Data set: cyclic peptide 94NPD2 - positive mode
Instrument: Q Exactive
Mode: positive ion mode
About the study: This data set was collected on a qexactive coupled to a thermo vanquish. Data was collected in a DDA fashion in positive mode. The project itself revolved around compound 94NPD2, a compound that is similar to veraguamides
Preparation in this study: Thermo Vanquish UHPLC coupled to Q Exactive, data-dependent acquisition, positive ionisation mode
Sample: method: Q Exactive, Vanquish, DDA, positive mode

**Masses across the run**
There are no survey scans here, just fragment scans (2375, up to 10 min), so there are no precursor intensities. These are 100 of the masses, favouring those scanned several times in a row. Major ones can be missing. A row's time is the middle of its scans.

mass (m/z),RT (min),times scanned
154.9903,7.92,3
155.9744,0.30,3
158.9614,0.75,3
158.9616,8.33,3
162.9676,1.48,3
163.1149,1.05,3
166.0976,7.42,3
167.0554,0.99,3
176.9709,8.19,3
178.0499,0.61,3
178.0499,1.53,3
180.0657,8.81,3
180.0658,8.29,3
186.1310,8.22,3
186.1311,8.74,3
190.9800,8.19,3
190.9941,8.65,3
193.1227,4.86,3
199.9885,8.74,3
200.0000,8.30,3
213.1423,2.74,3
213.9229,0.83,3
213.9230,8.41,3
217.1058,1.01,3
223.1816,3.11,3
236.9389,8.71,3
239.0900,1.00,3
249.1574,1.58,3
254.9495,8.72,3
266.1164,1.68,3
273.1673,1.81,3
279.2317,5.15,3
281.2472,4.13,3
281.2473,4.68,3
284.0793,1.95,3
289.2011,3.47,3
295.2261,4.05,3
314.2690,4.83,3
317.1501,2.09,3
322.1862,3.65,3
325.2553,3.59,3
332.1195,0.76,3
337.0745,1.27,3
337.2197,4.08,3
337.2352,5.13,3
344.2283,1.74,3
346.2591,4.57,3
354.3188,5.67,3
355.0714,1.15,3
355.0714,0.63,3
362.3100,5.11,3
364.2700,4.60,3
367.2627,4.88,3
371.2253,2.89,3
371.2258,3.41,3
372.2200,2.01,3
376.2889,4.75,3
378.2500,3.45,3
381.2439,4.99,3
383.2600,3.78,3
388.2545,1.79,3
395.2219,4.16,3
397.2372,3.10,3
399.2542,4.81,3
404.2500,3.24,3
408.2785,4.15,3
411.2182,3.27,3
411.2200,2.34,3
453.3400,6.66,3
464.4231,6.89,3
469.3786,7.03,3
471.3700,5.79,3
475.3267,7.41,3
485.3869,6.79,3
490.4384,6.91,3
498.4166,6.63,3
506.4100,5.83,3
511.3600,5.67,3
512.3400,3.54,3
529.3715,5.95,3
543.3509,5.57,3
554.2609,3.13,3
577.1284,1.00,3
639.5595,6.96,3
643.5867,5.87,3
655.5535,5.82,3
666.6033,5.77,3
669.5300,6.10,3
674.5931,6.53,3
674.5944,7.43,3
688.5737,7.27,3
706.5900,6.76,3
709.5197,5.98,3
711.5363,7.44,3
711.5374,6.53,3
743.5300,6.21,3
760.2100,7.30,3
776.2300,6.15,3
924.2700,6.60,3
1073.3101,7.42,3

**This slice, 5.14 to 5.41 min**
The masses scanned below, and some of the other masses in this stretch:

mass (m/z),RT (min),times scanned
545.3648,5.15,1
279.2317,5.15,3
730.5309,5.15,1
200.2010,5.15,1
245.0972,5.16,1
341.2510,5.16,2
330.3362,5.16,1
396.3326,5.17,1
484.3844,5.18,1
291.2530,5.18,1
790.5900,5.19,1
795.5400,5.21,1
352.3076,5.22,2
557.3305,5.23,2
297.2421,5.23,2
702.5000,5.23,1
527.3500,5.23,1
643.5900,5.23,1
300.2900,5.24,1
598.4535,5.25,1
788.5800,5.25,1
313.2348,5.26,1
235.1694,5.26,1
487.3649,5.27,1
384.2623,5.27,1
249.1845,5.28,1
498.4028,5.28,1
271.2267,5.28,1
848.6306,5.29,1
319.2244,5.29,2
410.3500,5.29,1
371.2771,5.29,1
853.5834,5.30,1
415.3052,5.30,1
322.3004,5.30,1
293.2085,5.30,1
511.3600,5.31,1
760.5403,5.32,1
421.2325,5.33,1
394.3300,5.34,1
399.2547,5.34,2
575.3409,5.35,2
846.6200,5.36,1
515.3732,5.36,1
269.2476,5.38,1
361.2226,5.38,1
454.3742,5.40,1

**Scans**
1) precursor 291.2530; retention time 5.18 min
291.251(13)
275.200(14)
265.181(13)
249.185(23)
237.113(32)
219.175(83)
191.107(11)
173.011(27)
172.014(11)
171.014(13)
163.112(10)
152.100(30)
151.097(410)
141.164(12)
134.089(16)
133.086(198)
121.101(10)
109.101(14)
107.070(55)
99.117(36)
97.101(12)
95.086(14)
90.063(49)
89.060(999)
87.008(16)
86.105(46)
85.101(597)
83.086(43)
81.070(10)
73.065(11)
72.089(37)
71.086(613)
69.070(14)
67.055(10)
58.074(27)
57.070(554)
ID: Tentatively 2-[2-(2-decoxyethoxy)ethoxy]ethanol, CCCCCCCCCCOCCOCCOCCO or a related isomer (C16H34O4, [M+H]+). Likely class: Organooxygen compounds.
Peak assignments: 291.251: C16H35O4+ precursor | 151.097: C6H15O4+ loss of C10H20 | 107.070: C4H11O3+ loss of C12H24O | 85.101: C6H13+ | 83.086: C6H11+ | 71.086: C5H11+ | 57.070: C4H9+

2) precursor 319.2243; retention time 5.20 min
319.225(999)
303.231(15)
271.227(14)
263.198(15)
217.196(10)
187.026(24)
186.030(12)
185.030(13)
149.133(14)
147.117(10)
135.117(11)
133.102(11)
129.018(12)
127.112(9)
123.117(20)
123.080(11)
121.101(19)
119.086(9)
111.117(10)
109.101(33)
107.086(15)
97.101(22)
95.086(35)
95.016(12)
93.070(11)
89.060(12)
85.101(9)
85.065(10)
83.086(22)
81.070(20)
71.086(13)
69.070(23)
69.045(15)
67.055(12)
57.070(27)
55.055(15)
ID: The ion is C18H32NaO3+. This ion alone may not settle the call.
Peak assignments: 319.225: C18H32NaO3+ precursor | 271.227: C16H31O3+ loss of C2HNa | 263.198: C15H28NaO2+ loss of C3H4O | 217.196: C16H25+ | 149.133: C11H17+ loss of C7H15NaO3 | 147.117: C11H15+ | 135.117: C10H15+ loss of C8H17NaO3 | 133.102: C10H13+ | 127.112: C8H15O+ loss of C10H17NaO2 | 123.117: C9H15+ loss of C9H17NaO3 | 123.080: C8H11O+ loss of C10H21NaO2 | 121.101: C9H13+ loss of C9H19NaO3 | 119.086: C9H11+ | 111.117: C8H15+ | 109.101: C8H13+ | 107.086: C8H11+ | 97.101: C7H13+ | 95.086: C7H11+ | 93.070: C7H9+ | 85.101: C6H13+ | 85.065: C5H9O+ | 83.086: C6H11+ | 81.070: C6H9+ | 71.086: C5H11+ | 69.070: C5H9+ | 67.055: C5H7+ | 57.070: C4H9+ | 55.055: C4H7+

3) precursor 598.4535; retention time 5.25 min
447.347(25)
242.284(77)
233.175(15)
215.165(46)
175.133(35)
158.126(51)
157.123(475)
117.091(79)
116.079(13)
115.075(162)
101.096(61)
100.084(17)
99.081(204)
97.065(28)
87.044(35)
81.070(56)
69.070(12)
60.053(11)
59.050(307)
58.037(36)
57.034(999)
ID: C30H64NO10+; most likely C30H60O10 as [M+NH4]+. No structure assigned. Likely class: Organooxygen compounds.
Peak assignments: 242.284: C16H36N+ | 215.165: C12H23O3+ | 157.123: C9H17O2+ | 117.091: C6H13O2+ | 115.075: C6H11O2+ | 101.096: C6H13O+ | 99.081: C6H11O+ | 81.070: C6H9+ | 59.050: C3H7O+ | 57.034: C3H5O+
Ranked candidates for C30H60O10 [M+NH4]+: C=CCOCC(C)OCC(C)OCC(C)OCC(C)OCC(C)OCC(C)OCC(C)OCC(C)OCC(C)O (in silico): 0.18 | C=CCOC(C)COC(C)COC(C)COC(C)COC(C)COC(C)COC(C)COC(C)COC(C)CO (in silico): 0.05 | other: 0.77

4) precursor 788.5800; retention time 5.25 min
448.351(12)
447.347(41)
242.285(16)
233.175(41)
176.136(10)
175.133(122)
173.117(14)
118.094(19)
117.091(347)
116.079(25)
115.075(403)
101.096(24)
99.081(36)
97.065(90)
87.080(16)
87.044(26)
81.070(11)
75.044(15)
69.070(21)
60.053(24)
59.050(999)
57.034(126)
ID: Tentative composition C39H82NO14+.
Peak assignments: 233.175: C12H25O4+ | 175.133: C9H19O3+ | 117.091: C6H13O2+ | 115.075: C6H11O2+ | 97.065: C6H9O+ | 59.050: C3H7O+ | 57.034: C3H5O+

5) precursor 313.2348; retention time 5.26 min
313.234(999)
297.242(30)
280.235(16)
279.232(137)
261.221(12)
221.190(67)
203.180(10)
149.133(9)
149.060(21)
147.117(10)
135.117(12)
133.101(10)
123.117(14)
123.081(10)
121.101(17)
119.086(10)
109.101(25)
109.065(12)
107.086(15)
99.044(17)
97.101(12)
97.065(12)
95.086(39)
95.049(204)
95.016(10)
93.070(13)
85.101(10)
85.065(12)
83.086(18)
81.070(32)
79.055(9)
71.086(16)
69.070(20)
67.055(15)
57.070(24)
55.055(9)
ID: Appears at about the same time as scan 1, and the two masses fit one molecule, C16H34O4, as [M+H]+ there and [M+Na]+ here. The ion is then C16H34NaO4+.
Peak assignments: 313.234: C16H34NaO4+ precursor | 221.190: C15H25O+ | 203.180: C15H23+ | 149.133: C11H17+ | 147.117: C11H15+ | 135.117: C10H15+ | 133.101: C10H13+ | 123.117: C9H15+ | 123.081: C8H11O+ | 121.101: C9H13+ | 119.086: C9H11+ | 109.101: C8H13+ | 109.065: C7H9O+ | 107.086: C8H11+ | 99.044: C5H7O2+ | 97.101: C7H13+ | 97.065: C6H9O+ | 95.086: C7H11+ | 95.049: C6H7O+ | 93.070: C7H9+ | 85.101: C6H13+ | 85.065: C5H9O+ | 83.086: C6H11+ | 81.070: C6H9+ | 79.055: C6H7+ | 71.086: C5H11+ | 69.070: C5H9+ | 67.055: C5H7+ | 57.070: C4H9+ | 55.055: C4H7+

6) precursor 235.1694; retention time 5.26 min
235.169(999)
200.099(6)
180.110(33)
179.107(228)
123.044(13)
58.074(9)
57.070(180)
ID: [M+H]+ of C15H22O2, probably 3,5-Ditert-butyl-4-hydroxybenzaldehyde, CC(C)(C)c1cc(C=O)cc(C(C)(C)C)c1O.
Peak assignments: 235.169: C15H23O2+ precursor | 179.107: C11H15O2+ from *c1cc(C=O)cc(C(C)(C)C)c1O | 123.044: C7H7O2+ loss of C8H16 | 57.070: C4H9+ from *C(C)(C)C
Ranked candidates for C15H22O2 [M+H]+: 3,5-Ditert-butyl-4-hydroxybenzaldehyde, CC(C)(C)c1cc(C=O)cc(C(C)(C)C)c1O: 0.71 | 3,5-Di-tert-butylsalicylaldehyde, CC(C)(C)c1cc(C=O)c(O)c(C(C)(C)C)c1: 0.06 | other: 0.23

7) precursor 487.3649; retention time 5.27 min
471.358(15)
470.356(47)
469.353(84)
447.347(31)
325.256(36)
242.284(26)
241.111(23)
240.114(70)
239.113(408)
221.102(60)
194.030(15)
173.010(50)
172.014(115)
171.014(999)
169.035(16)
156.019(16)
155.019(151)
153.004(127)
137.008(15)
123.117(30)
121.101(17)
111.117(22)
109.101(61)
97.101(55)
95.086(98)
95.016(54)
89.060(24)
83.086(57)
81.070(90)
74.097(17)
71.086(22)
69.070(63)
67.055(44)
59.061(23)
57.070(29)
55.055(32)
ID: Low-mass fragments fit 109.101 C8H13+, 97.101 C7H13+, 95.086 C7H11+, 83.086 C6H11+, 81.070 C6H9+, 69.070 C5H9+.

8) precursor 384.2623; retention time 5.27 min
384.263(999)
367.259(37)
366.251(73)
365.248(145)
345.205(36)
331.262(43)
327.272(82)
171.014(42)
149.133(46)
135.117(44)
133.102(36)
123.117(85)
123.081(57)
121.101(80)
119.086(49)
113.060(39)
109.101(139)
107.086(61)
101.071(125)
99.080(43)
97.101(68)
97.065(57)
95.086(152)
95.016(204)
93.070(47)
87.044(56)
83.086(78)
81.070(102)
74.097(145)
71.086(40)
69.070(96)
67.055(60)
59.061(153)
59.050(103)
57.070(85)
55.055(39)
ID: Mass differences fit H2O to 366.251. Low-mass fragments fit 149.133 C11H17+, 135.117 C10H15+, 133.102 C10H13+, 123.117 C9H15+, 121.101 C9H13+, 119.086 C9H11+, 109.101 C8H13+, 107.086 C8H11+, 101.071 C4H9N2O+, 97.101 C7H13+, 97.065 C6H9O+, 95.086 C7H11+, 93.070 C7H9+, 87.044 C4H7O2+, 83.086 C6H11+, 81.070 C6H9+, 74.097 C4H12N+, 71.086 C5H11+, 69.070 C5H9+, 67.055 C5H7+, 59.061 C2H7N2+, 59.050 C3H7O+, 57.070 C4H9+, 55.055 C4H7+.

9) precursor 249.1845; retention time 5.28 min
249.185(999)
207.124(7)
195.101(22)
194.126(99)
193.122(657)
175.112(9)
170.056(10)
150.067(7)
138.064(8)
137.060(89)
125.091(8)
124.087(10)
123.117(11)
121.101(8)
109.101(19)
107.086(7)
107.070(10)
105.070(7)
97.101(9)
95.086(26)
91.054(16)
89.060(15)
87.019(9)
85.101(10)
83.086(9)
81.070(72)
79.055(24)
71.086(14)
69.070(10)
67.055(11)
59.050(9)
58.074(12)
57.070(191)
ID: [M+H]+ of C16H24O2, probably 3',5'-Bis(tert-butyl)-4'-hydroxyacetophenone, CC(=O)c1cc(C(C)(C)C)c(O)c(C(C)(C)C)c1.
Peak assignments: 249.185: C16H25O2+ precursor | 193.122: C12H17O2+ from *c1cc(C(C)=O)cc(C(C)(C)C)c1O | 137.060: C8H9O2+ loss of C8H16 | 95.086: C7H11+ loss of C9H14O2 | 81.070: C6H9+ loss of C10H16O2 | 57.070: C4H9+ from *C(C)(C)C
Ranked candidates for C16H24O2 [M+H]+: 3',5'-Bis(tert-butyl)-4'-hydroxyacetophenone, CC(=O)c1cc(C(C)(C)C)c(O)c(C(C)(C)C)c1: 0.73 | 1-(3,5-ditert-butyl-2-hydroxyphenyl)ethanone, CC(=O)c1cc(C(C)(C)C)cc(C(C)(C)C)c1O: 0.03 | 7-tert-butyl-2,2,8-trimethyl-3,4-dihydrochromen-6-ol, Cc1c2c(cc(O)c1C(C)(C)C)CCC(C)(C)O2: 0.03 | other: 0.21

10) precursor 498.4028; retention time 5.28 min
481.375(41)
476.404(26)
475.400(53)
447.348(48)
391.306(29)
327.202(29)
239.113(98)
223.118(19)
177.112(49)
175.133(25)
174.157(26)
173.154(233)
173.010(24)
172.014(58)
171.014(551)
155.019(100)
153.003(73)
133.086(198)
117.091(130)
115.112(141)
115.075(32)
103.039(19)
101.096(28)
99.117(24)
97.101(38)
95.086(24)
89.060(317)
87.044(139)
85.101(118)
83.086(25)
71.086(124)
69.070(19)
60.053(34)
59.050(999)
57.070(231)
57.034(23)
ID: C25H56NO8+; most likely C25H52O8 as [M+NH4]+. No structure assigned. Likely class: Organooxygen compounds.
Peak assignments: 481.375: C25H53O8+ loss of NH3 | 239.113: C9H19O7+ | 177.112: C8H17O4+ | 173.154: C10H21O2+ | 133.086: C6H13O3+ | 117.091: C6H13O2+ | 115.112: C7H15O+ | 89.060: C4H9O2+ | 87.044: C4H7O2+ | 85.101: C6H13+ | 71.086: C5H11+ | 59.050: C3H7O+ | 57.070: C4H9+
Ranked candidates for C25H52O8 [M+NH4]+: CCCCOCC(C)OCC(C)OCC(C)OCC(C)OCC(C)OCC(C)OCC(C)O: 0.36 | CCCCOC(C)COC(C)COC(C)COC(C)COC(C)COC(C)COC(C)CO: 0.07 | CCC(C)OCC(C)OCC(C)OCC(C)OCC(C)OCC(C)OCC(C)OCC(C)O: 0.05 | CC(C)COC(C)COC(C)COC(C)COC(C)COC(C)COC(C)COC(C)CO: 0.04 | other: 0.48

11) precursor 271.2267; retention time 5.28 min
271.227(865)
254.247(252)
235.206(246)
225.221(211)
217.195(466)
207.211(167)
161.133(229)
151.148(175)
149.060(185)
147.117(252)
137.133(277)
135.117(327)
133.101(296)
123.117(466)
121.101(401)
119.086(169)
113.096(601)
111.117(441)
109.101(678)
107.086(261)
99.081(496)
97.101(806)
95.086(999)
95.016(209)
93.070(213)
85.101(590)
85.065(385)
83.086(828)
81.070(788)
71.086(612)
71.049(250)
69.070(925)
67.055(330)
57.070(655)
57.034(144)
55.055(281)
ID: The ion is C16H31O3+. Likely class: Fatty Acyls.
Peak assignments: 271.227: C16H31O3+ precursor | 235.206: C16H27O+ loss of 2 H2O | 225.221: C15H29O+ loss of CH2O2 | 217.195: C16H25+ loss of 3 H2O | 207.211: C15H27+ loss of CH2O2 + H2O | 151.148: C11H19+ loss of C5H12O3 | 147.117: C11H15+ | 137.133: C10H17+ loss of C6H14O3 | 135.117: C10H15+ | 133.101: C10H13+ | 123.117: C9H15+ loss of C7H16O3 | 121.101: C9H13+ | 119.086: C9H11+ | 113.096: C7H13O+ loss of C9H18O2 | 111.117: C8H15+ loss of C8H16O3 | 109.101: C8H13+ loss of C8H18O3 | 107.086: C8H11+ | 99.081: C6H11O+ loss of C10H20O2 | 97.101: C7H13+ loss of C9H18O3 | 95.086: C7H11+ loss of C9H20O3 | 93.070: C7H9+ | 85.101: C6H13+ loss of C10H18O3 | 85.065: C5H9O+ loss of C11H22O2 | 83.086: C6H11+ loss of C10H20O3 | 81.070: C6H9+ loss of C10H22O3 | 71.086: C5H11+ | 71.049: C4H7O+ | 69.070: C5H9+ | 67.055: C5H7+ | 57.070: C4H9+ | 57.034: C3H5O+ | 55.055: C4H7+

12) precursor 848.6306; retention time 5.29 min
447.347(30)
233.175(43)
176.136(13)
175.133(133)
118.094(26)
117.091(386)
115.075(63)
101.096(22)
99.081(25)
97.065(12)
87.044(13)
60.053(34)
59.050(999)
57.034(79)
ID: [M+NH4]+ of C42H86O15, probably CC(O)COC(C)COC(C)COC(C)COC(C)COC(C)COC(C)COC(C)COC(C)COC(C)COC(C)COC(C)COC(C)COC(C)CO. Likely class: Organooxygen compounds.
Peak assignments: 233.175: C12H25O4+ | 175.133: C9H19O3+ | 117.091: C6H13O2+ | 115.075: C6H11O2+ | 59.050: C3H7O+ | 57.034: C3H5O+
Ranked candidates for C42H86O15 [M+NH4]+: CC(O)COC(C)COC(C)COC(C)COC(C)COC(C)COC(C)COC(C)COC(C)COC(C)COC(C)COC(C)COC(C)COC(C)CO: 0.78 | other: 0.22

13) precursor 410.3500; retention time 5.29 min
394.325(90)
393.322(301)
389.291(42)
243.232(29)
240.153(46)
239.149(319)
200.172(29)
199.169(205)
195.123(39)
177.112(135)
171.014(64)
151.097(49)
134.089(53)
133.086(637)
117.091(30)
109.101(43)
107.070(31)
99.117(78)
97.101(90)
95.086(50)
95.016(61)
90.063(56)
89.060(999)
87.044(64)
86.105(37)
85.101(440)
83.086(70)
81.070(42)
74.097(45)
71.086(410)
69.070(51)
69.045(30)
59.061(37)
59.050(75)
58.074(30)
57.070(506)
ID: Tentatively 2-[2-[2-[2-(2-undecoxyethoxy)ethoxy]ethoxy]ethoxy]ethanol, CCCCCCCCCCCOCCOCCOCCOCCOCCO or a related isomer (C21H44O6, [M+NH4]+). Likely class: Organooxygen compounds.
Peak assignments: 393.322: C21H45O6+ loss of NH3 | 239.149: C10H23O6+ loss of C11H25N | 199.169: C12H23O2+ | 151.097: C6H15O4+ | 109.101: C8H13+ | 99.117: C7H15+ | 97.101: C7H13+ | 95.086: C7H11+ | 87.044: C4H7O2+ | 85.101: C6H13+ | 83.086: C6H11+ | 81.070: C6H9+ | 71.086: C5H11+ | 69.070: C5H9+ | 59.050: C3H7O+ | 57.070: C4H9+

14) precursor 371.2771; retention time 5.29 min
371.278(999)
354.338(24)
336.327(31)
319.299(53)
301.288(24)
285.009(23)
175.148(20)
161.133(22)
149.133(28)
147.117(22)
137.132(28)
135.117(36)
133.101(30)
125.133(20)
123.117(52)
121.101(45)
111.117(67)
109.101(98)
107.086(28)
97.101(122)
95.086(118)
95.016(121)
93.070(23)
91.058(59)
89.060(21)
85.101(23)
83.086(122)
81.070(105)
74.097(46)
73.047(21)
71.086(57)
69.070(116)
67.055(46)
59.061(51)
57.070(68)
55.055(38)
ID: Low-mass fragments fit 161.133 C12H17+, 149.133 C11H17+, 147.117 C11H15+, 137.132 C10H17+, 135.117 C10H15+, 133.101 C10H13+, 125.133 C9H17+, 123.117 C9H15+, 121.101 C9H13+, 111.117 C8H15+, 109.101 C8H13+, 107.086 C8H11+, 97.101 C7H13+, 95.086 C7H11+, 93.070 C7H9+, 89.060 C4H9O2+, 85.101 C6H13+, 83.086 C6H11+, 81.070 C6H9+, 74.097 C4H12N+, 71.086 C5H11+, 69.070 C5H9+, 67.055 C5H7+, 59.061 C2H7N2+, 57.070 C4H9+, 55.055 C4H7+.

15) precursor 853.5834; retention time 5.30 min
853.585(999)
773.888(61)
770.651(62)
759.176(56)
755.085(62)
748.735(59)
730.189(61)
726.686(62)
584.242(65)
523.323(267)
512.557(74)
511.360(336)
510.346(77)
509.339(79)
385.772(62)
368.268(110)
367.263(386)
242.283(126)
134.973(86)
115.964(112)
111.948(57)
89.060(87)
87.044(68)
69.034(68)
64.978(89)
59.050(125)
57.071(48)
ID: Comes out with scan 12, and the two masses fit one molecule, C42H86O15, as [M+NH4]+ there and [M+Na]+ here. So this ion is probably C42H86NaO15+.

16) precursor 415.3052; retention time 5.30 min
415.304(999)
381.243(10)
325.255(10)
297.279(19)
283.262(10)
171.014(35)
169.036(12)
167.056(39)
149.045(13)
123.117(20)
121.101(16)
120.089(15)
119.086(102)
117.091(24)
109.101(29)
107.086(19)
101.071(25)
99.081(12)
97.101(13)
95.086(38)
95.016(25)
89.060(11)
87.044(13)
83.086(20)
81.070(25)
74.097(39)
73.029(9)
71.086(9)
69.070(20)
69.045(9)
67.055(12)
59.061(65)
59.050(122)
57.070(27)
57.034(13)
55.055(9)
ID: Elutes with scan 13, and together they fit one molecule, C21H44O6, as [M+NH4]+ there and [M+Na]+ here. That would make the ion C21H44NaO6+.
Peak assignments: 415.304: C21H44NaO6+ precursor | 297.279: C19H37O2+ | 283.262: C18H35O2+ | 167.056: C5H11O6+ | 149.045: C5H9O5+ | 123.117: C9H15+ | 121.101: C9H13+ | 119.086: C9H11+ | 117.091: C6H13O2+ | 109.101: C8H13+ | 107.086: C8H11+ | 99.081: C6H11O+ | 97.101: C7H13+ | 95.086: C7H11+ | 87.044: C4H7O2+ | 83.086: C6H11+ | 81.070: C6H9+ | 73.029: C3H5O2+ | 71.086: C5H11+ | 69.070: C5H9+ | 67.055: C5H7+ | 59.050: C3H7O+ | 57.070: C4H9+ | 57.034: C3H5O+ | 55.055: C4H7+

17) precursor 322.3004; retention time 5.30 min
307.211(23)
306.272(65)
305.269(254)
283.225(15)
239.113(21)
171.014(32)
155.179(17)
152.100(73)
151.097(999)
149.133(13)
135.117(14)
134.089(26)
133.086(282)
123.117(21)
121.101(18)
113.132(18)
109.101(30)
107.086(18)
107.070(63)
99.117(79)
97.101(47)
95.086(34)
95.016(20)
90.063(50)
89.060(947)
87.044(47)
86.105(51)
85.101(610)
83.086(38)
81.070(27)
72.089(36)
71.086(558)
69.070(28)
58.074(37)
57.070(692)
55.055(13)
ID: Low-mass fragments fit 107.070 C4H11O3+, 99.117 C7H15+, 89.060 C4H9O2+, 85.101 C6H13+, 71.086 C5H11+, 57.070 C4H9+.

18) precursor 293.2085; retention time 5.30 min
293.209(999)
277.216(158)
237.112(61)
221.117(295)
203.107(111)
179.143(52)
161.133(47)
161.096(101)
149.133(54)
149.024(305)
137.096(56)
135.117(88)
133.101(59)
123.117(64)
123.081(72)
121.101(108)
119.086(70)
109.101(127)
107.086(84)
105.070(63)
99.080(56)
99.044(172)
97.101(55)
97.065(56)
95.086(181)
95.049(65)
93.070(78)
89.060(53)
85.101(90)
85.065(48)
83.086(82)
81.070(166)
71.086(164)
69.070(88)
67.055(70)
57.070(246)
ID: Low-mass fragments fit 123.117 C9H15+, 109.101 C8H13+, 97.101 C7H13+, 95.086 C7H11+, 93.070 C7H9+, 89.060 C4H9O2+, 85.101 C6H13+, 83.086 C6H11+, 81.070 C6H9+, 71.086 C5H11+, 69.070 C5H9+, 67.055 C5H7+, 57.070 C4H9+.

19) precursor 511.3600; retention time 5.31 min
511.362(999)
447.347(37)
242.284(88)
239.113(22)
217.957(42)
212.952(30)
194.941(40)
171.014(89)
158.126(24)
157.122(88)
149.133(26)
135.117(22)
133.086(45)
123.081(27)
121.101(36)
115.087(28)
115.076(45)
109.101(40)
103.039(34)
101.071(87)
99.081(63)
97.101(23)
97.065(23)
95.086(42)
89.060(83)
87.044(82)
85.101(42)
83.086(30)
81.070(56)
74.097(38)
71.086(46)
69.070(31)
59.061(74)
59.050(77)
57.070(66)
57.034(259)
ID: Low-mass fragments fit 149.133 C11H17+, 135.117 C10H15+, 121.101 C9H13+, 115.087 C5H11N2O+, 109.101 C8H13+, 103.039 C4H7O3+, 101.071 C4H9N2O+, 97.101 C7H13+, 95.086 C7H11+, 89.060 C4H9O2+, 87.044 C4H7O2+, 85.101 C6H13+, 83.086 C6H11+, 81.070 C6H9+, 74.097 C4H12N+, 71.086 C5H11+, 69.070 C5H9+, 59.061 C2H7N2+, 59.050 C3H7O+, 57.070 C4H9+, 57.034 C3H5O+.

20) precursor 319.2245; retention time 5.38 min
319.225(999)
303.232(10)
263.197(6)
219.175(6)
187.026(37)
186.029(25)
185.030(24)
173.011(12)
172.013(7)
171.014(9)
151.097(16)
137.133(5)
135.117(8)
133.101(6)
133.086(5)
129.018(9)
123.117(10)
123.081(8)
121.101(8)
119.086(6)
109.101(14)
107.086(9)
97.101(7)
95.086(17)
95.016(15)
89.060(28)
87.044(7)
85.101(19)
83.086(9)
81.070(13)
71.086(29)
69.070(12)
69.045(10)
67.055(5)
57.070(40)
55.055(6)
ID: The ion is C18H32NaO3+. This ion alone may not settle the call.
Peak assignments: 319.225: C18H32NaO3+ precursor | 263.197: C15H28NaO2+ loss of C3H4O | 219.175: C15H23O+ | 137.133: C10H17+ loss of C8H15NaO3 | 135.117: C10H15+ loss of C8H17NaO3 | 133.101: C10H13+ | 123.117: C9H15+ loss of C9H17NaO3 | 123.081: C8H11O+ loss of C10H21NaO2 | 121.101: C9H13+ loss of C9H19NaO3 | 119.086: C9H11+ | 109.101: C8H13+ | 107.086: C8H11+ | 97.101: C7H13+ | 95.086: C7H11+ | 87.044: C4H7O2+ | 85.101: C6H13+ | 83.086: C6H11+ | 81.070: C6H9+ | 71.086: C5H11+ | 69.070: C5H9+ | 67.055: C5H7+ | 57.070: C4H9+ | 55.055: C4H7+

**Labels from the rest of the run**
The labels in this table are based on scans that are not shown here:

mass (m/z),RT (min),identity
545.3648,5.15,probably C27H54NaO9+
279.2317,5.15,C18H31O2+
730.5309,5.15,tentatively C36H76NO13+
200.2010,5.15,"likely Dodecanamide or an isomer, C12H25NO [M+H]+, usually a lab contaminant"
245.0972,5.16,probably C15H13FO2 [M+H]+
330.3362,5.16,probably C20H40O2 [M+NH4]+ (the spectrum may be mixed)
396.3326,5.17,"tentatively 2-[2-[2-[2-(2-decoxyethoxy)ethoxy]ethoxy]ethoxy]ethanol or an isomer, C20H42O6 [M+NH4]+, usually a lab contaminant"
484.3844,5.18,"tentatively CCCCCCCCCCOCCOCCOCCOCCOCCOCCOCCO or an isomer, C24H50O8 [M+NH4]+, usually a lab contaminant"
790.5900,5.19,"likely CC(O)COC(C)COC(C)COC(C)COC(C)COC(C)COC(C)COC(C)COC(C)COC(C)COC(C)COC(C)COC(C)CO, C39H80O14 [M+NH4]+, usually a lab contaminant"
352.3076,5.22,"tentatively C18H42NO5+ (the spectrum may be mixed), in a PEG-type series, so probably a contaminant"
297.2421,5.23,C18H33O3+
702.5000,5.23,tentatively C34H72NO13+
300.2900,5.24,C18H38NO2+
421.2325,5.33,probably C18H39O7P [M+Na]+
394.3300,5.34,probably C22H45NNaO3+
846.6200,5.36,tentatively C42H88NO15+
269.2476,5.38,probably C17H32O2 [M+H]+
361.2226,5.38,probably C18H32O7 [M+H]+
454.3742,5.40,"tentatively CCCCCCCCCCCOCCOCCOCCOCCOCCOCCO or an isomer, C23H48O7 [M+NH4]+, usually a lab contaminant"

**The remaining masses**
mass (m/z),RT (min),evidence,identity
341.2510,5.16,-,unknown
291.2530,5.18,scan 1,"tentatively 2-[2-(2-decoxyethoxy)ethoxy]ethanol or an isomer, C16H34O4 [M+H]+, usually a lab contaminant"
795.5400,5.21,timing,"probably [M+Na]+ of the molecule that gives 790.5900 (C39H80O14), usually a lab contaminant"
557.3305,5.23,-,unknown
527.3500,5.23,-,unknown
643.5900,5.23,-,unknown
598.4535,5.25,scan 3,probably C30H60O10 [M+NH4]+
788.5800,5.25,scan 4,tentatively C39H82NO14+
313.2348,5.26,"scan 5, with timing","probably [M+Na]+ of the molecule that gives 291.2530 (tentatively 2-[2-(2-decoxyethoxy)ethoxy]ethanol or an isomer), usually a lab contaminant"
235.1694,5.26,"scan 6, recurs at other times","likely 3,5-Ditert-butyl-4-hydroxybenzaldehyde, C15H22O2 [M+H]+, usually a lab contaminant (perhaps background, or a peak's tail)"
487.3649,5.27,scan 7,unknown
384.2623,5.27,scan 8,unknown
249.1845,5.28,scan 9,"likely 3',5'-Bis(tert-butyl)-4'-hydroxyacetophenone, C16H24O2 [M+H]+, usually a lab contaminant"
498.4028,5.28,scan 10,probably C25H52O8 [M+NH4]+
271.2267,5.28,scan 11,C16H31O3+
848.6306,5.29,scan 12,"likely CC(O)COC(C)COC(C)COC(C)COC(C)COC(C)COC(C)COC(C)COC(C)COC(C)COC(C)COC(C)COC(C)COC(C)CO, C42H86O15 [M+NH4]+, usually a lab contaminant"
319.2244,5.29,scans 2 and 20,probably C18H32NaO3+
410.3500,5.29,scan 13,"tentatively 2-[2-[2-[2-(2-undecoxyethoxy)ethoxy]ethoxy]ethoxy]ethanol or an isomer, C21H44O6 [M+NH4]+, usually a lab contaminant"
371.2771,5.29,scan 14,unknown
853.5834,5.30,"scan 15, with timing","probably [M+Na]+ of the molecule that gives 848.6306 (C42H86O15), usually a lab contaminant"
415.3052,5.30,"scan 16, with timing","probably [M+Na]+ of the molecule that gives 410.3500 (C21H44O6), usually a lab contaminant"
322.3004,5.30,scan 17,unknown
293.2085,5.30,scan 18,unknown
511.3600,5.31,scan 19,unknown
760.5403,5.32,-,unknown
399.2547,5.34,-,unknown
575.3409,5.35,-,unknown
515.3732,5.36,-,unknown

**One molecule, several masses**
- At 5.18 min, 2 masses probably come from one molecule, tentatively 2-[2-(2-decoxyethoxy)ethoxy]ethanol or an isomer (C16H34O4), usually a lab contaminant: 291.2530 [M+H]+ and 313.2348 [M+Na]+.
- At 5.19 min, 2 masses probably come from one molecule, likely CC(O)COC(C)COC(C)COC(C)COC(C)COC(C)COC(C)COC(C)COC(C)COC(C)COC(C)COC(C)COC(C)CO (C39H80O14), usually a lab contaminant: 790.5900 [M+NH4]+ and 795.5400 [M+Na]+.
- At 5.29 min, 2 masses probably come from one molecule, likely CC(O)COC(C)COC(C)COC(C)COC(C)COC(C)COC(C)COC(C)COC(C)COC(C)COC(C)COC(C)COC(C)COC(C)CO (C42H86O15), usually a lab contaminant: 848.6306 [M+NH4]+ and 853.5834 [M+Na]+.
- At 5.29 min, 2 masses probably come from one molecule, tentatively 2-[2-[2-[2-(2-undecoxyethoxy)ethoxy]ethoxy]ethoxy]ethanol or an isomer (C21H44O6), usually a lab contaminant: 410.3500 [M+NH4]+ and 415.3052 [M+Na]+.